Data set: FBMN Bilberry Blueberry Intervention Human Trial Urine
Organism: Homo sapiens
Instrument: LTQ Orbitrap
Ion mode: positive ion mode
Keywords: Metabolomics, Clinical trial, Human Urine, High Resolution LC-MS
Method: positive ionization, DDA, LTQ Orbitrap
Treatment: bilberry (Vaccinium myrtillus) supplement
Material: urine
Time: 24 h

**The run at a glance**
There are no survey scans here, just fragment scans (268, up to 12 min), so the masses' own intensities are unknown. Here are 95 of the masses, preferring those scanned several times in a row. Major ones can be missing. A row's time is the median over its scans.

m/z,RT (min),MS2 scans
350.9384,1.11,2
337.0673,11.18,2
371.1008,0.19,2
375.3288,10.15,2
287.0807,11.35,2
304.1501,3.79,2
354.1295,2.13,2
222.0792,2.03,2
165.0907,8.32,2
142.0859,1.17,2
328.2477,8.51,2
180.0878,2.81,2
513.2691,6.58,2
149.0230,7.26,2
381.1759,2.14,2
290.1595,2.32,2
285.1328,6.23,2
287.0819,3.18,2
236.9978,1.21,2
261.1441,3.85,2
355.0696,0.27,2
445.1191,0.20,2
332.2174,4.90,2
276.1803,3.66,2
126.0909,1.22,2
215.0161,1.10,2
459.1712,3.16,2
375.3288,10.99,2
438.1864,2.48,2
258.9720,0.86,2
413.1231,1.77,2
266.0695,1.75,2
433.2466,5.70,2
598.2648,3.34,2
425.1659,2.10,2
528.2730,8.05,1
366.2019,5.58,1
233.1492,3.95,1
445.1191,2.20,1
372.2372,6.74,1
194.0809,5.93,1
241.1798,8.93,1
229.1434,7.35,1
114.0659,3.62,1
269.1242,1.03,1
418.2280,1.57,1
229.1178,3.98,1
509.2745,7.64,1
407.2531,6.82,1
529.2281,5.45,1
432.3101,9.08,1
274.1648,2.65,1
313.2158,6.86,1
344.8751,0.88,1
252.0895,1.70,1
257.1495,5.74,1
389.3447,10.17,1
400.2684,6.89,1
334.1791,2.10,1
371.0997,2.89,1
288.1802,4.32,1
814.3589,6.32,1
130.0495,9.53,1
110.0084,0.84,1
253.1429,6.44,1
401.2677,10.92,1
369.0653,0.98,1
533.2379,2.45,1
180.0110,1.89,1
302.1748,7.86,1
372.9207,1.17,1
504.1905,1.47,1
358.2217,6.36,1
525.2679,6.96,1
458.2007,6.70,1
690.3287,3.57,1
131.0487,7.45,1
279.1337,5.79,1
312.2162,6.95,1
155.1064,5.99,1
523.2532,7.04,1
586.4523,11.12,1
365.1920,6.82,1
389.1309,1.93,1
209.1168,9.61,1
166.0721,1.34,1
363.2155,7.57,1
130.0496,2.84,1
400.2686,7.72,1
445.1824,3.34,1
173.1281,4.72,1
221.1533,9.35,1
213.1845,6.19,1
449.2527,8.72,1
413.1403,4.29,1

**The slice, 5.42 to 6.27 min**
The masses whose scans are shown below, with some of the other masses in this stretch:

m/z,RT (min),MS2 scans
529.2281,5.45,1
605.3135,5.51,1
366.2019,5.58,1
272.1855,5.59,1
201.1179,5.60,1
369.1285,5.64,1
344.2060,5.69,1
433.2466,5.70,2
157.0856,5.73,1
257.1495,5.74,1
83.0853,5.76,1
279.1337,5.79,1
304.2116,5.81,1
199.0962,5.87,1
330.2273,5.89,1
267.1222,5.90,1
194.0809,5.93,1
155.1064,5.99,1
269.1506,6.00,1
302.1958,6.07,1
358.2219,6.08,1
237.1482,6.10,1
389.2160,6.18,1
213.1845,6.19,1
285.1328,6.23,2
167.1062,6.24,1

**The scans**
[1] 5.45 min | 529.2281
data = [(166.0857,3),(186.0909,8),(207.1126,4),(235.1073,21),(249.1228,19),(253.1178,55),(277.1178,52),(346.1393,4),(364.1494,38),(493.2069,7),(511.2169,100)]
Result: C26H33N4O8+; most likely C26H32N4O8 as [M+H]+. No structure assigned. Estimated probability 0.98. Class: Polypeptides.
Candidates for C26H32N4O8 [M+H]+, with the chance of each: NC(Cc1ccccc1)C(=O)NC(CCC(=O)O)C(=O)NC(CO)C(=O)NC(Cc1ccccc1)C(=O)O (in silico): 16%; NC(CCC(=O)O)C(=O)NC(Cc1ccccc1)C(=O)NC(CO)C(=O)NC(Cc1ccccc1)C(=O)O (in silico): 7%; not listed: 77%
Fragment ions: 186.0909 C12H12NO+; 207.1126 C11H15N2O2+; 235.1073 C12H15N2O3+; 249.1228 C13H17N2O3+; 253.1178 C12H17N2O4+; 277.1178 C14H17N2O4+; 364.1494 C17H22N3O6+; 493.2069 C26H29N4O6+ loss of 2 H2O; 511.2169 C26H31N4O7+ loss of H2O

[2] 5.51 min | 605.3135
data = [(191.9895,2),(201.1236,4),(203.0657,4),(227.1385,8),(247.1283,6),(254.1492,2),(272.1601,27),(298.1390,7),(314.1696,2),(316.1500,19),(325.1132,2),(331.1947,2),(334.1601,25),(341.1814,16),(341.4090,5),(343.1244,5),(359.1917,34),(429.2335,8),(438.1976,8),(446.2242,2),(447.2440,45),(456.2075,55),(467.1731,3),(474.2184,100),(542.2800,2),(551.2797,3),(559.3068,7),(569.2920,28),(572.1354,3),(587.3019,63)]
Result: Neutral losses: H2O to 587.3019, 2 H2O to 569.2920. No formula scored well. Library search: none.

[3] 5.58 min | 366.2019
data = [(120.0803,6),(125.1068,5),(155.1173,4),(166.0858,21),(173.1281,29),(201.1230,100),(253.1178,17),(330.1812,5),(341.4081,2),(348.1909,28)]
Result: [M+H]+ of C18H27N3O5; a weak lead is Leu-Ser-Phe, CC(C)CC(N)C(=O)NC(CO)C(=O)NC(Cc1ccccc1)C(=O)O or something close to it. Estimated probability 0.52. Class: Polypeptides.
Candidates for C18H27N3O5 [M+H]+, with the chance of each: Leu-Ser-Phe, CC(C)CC(N)C(=O)NC(CO)C(=O)NC(Cc1ccccc1)C(=O)O: 36%; Ile-Ser-Phe, CCC(C)C(N)C(=O)NC(CO)C(=O)NC(Cc1ccccc1)C(=O)O: 8%; not listed: 56%
Fragment ions: 120.0803 C8H10N+; 125.1068 C7H13N2+; 166.0858 C9H12NO2+; 173.1281 C8H17N2O2+; 201.1230 C9H17N2O3+; 253.1178 C12H17N2O4+; 330.1812 C18H24N3O3+ loss of 2 H2O; 348.1909 C18H26N3O4+ loss of H2O

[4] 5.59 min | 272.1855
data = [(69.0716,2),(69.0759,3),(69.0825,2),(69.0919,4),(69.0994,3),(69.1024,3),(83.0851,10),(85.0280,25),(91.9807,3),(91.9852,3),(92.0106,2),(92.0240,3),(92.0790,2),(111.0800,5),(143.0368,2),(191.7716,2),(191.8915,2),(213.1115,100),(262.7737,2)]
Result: Ion formula C14H26NO4+; adduct and structure open. Estimated probability 1.00. Class: Fatty Acyls.
Fragment ions: 83.0851 C6H11+; 85.0280 C4H5O2+; 111.0800 C7H11O+; 213.1115 C11H17O4+ loss of C3H9N

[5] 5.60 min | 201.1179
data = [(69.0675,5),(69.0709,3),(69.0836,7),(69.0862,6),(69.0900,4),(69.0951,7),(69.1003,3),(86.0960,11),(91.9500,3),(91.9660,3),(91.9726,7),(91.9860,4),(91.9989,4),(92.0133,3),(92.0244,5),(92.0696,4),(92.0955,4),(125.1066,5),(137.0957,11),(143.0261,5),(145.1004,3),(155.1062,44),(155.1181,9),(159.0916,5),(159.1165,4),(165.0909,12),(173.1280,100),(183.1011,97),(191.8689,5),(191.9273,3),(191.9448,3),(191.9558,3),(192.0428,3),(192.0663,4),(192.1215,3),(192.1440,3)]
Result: No formula scored well. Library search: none.

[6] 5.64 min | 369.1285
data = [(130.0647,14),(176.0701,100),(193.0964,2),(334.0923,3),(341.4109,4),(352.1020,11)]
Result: Tentative composition C16H21N2O8+. Estimated probability 0.74.
Candidates for C16H17NO8 [M+NH4]+, with the chance of each: Indolylacetylglucuronide, O=C(Cc1c[nH]c2ccccc12)OC1OC(C(=O)O)C(O)C(O)C1O: 23%; O=C(O)Cc1cn(C2OC(C(=O)O)C(O)C(O)C2O)c2ccccc12 (in silico): 6%; not listed: 71%
Fragment ions: 130.0647 C9H8N+; 176.0701 C10H10NO2+; 352.1020 C16H18NO8+ loss of NH3

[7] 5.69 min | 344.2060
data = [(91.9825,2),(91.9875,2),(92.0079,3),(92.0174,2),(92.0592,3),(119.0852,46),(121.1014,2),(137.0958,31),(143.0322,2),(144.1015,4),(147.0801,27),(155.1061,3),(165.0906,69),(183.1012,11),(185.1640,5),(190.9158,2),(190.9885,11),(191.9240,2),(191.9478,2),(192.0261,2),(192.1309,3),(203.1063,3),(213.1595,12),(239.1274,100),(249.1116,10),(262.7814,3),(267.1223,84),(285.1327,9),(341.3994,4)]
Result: Ion formula C17H30NO6+; adduct and structure open. Estimated probability 0.98.
Fragment ions: 119.0852 C9H11+; 137.0958 C9H13O+; 147.0801 C10H11O+; 165.0906 C10H13O2+; 183.1012 C10H15O3+; 239.1274 C13H19O4+; 249.1116 C14H17O4+; 267.1223 C14H19O5+; 285.1327 C14H21O6+ loss of C3H9N

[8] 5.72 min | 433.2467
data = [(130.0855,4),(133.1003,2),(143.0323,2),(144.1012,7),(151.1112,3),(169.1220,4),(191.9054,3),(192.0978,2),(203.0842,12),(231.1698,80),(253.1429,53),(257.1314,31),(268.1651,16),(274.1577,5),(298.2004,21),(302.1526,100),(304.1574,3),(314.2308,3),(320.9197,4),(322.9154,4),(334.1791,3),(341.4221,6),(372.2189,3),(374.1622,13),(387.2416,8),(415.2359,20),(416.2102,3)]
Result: Neutral losses: H2O to 415.2359. Ranked ion formulas (unconfirmed): C19H37N4O5S+, score 0.13. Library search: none.

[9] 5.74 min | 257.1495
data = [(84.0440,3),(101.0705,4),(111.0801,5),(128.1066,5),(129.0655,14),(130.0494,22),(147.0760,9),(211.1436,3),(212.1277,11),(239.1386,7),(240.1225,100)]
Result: C12H21N2O4+; most likely C12H20N2O4 as [M+H]+. No structure assigned. Estimated probability 0.94. Class: Carboxylic acids and derivatives.
Fragment ions: 111.0801 C7H11O+; 128.1066 C7H14NO+; 129.0655 C5H9N2O2+; 130.0494 C5H8NO3+; 147.0760 C5H11N2O3+; 212.1277 C11H18NO3+ loss of CH3NO; 239.1386 C12H19N2O3+ loss of H2O; 240.1225 C12H18NO4+ loss of NH3

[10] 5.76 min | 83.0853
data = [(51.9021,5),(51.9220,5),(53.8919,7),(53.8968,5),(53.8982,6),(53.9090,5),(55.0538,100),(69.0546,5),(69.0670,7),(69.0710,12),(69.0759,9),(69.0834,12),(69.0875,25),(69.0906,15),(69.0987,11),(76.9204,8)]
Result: Ion formula C6H11+; adduct and structure open. May be an in-source fragment. Estimated probability 0.97.
Fragment ions: 55.0538 C4H7+ loss of C2H4

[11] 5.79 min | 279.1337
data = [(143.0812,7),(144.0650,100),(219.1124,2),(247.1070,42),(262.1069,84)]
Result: Ion formula C14H19N2O4+; adduct and structure open. Estimated probability 0.98.
Fragment ions: 143.0812 C6H11N2O2+; 144.0650 C6H10NO3+; 247.1070 C13H15N2O3+ loss of CH4O; 262.1069 C14H16NO4+ loss of NH3

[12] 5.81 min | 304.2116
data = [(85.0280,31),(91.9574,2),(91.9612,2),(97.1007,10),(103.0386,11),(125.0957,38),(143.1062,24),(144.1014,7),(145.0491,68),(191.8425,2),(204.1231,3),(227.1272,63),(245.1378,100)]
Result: Ion formula C15H30NO5+; adduct and structure open. Estimated probability 0.98.
Fragment ions: 85.0280 C4H5O2+; 97.1007 C7H13+; 103.0386 C4H7O3+; 125.0957 C8H13O+; 143.1062 C8H15O2+; 144.1014 C7H14NO2+; 145.0491 C6H9O4+; 227.1272 C12H19O4+; 245.1378 C12H21O5+ loss of C3H9N

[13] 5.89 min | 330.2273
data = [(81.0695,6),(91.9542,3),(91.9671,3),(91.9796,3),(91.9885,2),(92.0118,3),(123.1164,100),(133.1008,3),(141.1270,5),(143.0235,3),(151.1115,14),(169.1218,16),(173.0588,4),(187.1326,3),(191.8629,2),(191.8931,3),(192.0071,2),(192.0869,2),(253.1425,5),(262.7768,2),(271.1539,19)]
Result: Ion formula C17H32NO5+; adduct and structure open. Estimated probability 0.99.
Fragment ions: 81.0695 C6H9+; 123.1164 C9H15+; 141.1270 C9H17O+; 151.1115 C10H15O+; 169.1218 C10H17O2+; 253.1425 C14H21O4+; 271.1539 C14H23O5+ loss of C3H9N

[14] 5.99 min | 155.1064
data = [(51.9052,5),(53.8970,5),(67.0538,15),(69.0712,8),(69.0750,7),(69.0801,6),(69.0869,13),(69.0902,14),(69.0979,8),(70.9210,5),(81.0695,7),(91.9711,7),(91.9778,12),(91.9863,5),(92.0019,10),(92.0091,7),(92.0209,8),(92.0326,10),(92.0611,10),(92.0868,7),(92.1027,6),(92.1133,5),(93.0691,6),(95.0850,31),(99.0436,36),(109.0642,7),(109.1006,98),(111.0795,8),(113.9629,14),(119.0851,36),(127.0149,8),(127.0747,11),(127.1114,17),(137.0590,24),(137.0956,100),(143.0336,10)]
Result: Ion formula C9H15O2+; adduct and structure open. Estimated probability 1.00.
Fragment ions: 67.0538 C5H7+ loss of C4H8O2; 81.0695 C6H9+ loss of C3H6O2; 92.0611 C7H8+•; 93.0691 C7H9+ loss of C2H6O2; 95.0850 C7H11+ loss of C2H4O2; 99.0436 C5H7O2+ loss of C4H8; 109.0642 C7H9O+ loss of C2H6O; 109.1006 C8H13+ loss of CH2O2; 111.0795 C7H11O+ loss of C2H4O; 119.0851 C9H11+ loss of 2 H2O; 127.0747 C7H11O2+ loss of C2H4; 127.1114 C8H15O+ loss of CO; 137.0956 C9H13O+ loss of H2O

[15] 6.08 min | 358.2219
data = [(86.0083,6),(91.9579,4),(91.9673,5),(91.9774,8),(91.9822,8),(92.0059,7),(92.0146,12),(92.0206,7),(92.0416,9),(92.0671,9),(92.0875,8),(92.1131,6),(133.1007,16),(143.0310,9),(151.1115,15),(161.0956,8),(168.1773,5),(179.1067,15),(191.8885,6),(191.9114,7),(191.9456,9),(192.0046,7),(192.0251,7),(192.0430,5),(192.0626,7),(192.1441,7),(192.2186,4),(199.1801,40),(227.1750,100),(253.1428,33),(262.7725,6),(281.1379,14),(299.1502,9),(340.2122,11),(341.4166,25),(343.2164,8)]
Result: Ion formula C18H32NO6+; adduct and structure open. A better scan would help confirm this.

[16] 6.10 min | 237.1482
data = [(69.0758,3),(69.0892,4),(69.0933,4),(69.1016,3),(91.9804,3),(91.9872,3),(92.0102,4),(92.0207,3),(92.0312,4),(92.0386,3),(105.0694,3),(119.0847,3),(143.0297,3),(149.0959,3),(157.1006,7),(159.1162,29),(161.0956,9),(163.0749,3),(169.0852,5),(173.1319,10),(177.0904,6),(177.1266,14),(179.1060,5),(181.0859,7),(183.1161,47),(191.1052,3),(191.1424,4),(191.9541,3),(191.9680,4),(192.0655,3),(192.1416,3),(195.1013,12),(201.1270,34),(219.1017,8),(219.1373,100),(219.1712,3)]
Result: Ion formula C14H21O3+; adduct and structure open. Estimated probability 1.00.
Fragment ions: 157.1006 C12H13+; 159.1162 C12H15+ loss of C2H6O3; 161.0956 C11H13O+ loss of C3H8O2; 169.0852 C9H13O3+ loss of C5H8; 173.1319 C13H17+ loss of CH2O2 + H2O; 177.0904 C11H13O2+ loss of C3H8O; 177.1266 C12H17O+ loss of C2H4O2; 179.1060 C11H15O2+ loss of C3H6O; 181.0859 C10H13O3+ loss of C4H8; 183.1161 C14H15+ loss of 3 H2O; 191.1424 C13H19O+ loss of CH2O2; 195.1013 C11H15O3+ loss of C3H6; 201.1270 C14H17O+ loss of 2 H2O; 219.1373 C14H19O2+ loss of H2O

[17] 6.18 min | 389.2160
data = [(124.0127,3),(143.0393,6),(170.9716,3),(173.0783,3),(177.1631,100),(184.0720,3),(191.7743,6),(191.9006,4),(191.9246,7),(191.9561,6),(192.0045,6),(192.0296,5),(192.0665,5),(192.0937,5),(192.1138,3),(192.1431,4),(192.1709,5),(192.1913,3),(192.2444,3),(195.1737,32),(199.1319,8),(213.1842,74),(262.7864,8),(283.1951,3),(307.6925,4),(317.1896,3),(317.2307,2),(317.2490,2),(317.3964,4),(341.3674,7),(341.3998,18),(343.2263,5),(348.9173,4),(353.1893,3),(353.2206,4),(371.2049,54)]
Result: C19H33O8+; most likely C19H32O8 as [M+H]+. No structure assigned. Estimated probability 0.74.
Fragment ions: 177.1631 C13H21+; 195.1737 C13H23O+; 199.1319 C11H19O3+; 213.1842 C13H25O2+; 371.2049 C19H31O7+ loss of H2O

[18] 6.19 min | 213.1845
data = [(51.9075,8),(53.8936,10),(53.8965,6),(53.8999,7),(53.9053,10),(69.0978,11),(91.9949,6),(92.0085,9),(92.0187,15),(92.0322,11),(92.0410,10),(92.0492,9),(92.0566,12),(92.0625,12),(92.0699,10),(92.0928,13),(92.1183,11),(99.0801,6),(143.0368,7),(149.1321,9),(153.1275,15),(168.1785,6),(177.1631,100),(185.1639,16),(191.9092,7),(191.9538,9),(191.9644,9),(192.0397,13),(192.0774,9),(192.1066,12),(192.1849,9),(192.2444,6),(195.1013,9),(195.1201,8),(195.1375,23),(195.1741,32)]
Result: C13H25O2+; most likely C13H24O2 as [M+H]+. No structure assigned. Estimated probability 0.90.
Candidates for C13H24O2 [M+H]+, with the chance of each: 6-Hydroxydihydrotheaspirane, CC1CCC2(O1)C(C)(C)CCCC2(C)O: 46%; 5-[(4S)-4-methyloctyl]oxolan-2-one, CCCCC(C)CCCC1CCC(=O)O1: 5%; r-12-tridecanolide, CC1CCCCCCCCCCC(=O)O1: 4%; not listed: 45%
Fragment ions: 92.0625 C7H8+•; 99.0801 C6H11O+; 149.1321 C11H17+; 153.1275 C10H17O+ loss of C3H8O; 177.1631 C13H21+ loss of 2 H2O; 195.1741 C13H23O+ loss of H2O

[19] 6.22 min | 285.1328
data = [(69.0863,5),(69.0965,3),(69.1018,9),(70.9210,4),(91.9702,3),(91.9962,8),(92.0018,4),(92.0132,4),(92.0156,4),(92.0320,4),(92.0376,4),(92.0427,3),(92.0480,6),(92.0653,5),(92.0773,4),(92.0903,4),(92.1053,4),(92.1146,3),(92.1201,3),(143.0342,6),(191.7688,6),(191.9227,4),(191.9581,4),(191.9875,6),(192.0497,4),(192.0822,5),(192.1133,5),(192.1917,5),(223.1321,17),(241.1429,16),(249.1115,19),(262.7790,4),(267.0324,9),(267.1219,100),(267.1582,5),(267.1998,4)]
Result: C14H21O6+; most likely C14H20O6 as [M+H]+. No structure assigned. Estimated probability 0.70.
Fragment ions: 143.0342 C6H7O4+; 223.1321 C13H19O3+ loss of CH2O3; 241.1429 C13H21O4+ loss of CO2; 249.1115 C14H17O4+ loss of 2 H2O; 267.1219 C14H19O5+ loss of H2O

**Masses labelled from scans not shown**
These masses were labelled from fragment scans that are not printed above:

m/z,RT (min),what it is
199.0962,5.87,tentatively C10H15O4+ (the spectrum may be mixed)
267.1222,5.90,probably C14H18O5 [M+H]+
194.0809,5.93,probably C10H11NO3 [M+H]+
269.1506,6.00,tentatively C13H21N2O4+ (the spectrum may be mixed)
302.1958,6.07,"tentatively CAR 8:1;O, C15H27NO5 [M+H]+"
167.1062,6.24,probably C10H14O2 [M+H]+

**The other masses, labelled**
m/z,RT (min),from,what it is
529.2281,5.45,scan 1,probably C26H32N4O8 [M+H]+
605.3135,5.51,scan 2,no label
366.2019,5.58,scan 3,"tentatively Leu-Ser-Phe or an isomer, C18H27N3O5 [M+H]+"
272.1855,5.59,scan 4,C14H26NO4+
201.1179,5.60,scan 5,no label
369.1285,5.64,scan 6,tentatively C16H21N2O8+
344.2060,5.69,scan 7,C17H30NO6+
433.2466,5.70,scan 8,no label
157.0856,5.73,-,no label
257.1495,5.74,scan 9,probably C12H20N2O4 [M+H]+
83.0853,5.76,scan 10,probably C6H11+
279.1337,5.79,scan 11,C14H19N2O4+
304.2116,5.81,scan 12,C15H30NO5+
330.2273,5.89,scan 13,C17H32NO5+
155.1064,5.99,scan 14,C9H15O2+
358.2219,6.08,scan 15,probably C18H32NO6+
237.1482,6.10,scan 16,C14H21O3+
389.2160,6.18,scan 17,probably C19H32O8 [M+H]+
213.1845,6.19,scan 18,probably C13H24O2 [M+H]+
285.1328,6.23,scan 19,probably C14H20O6 [M+H]+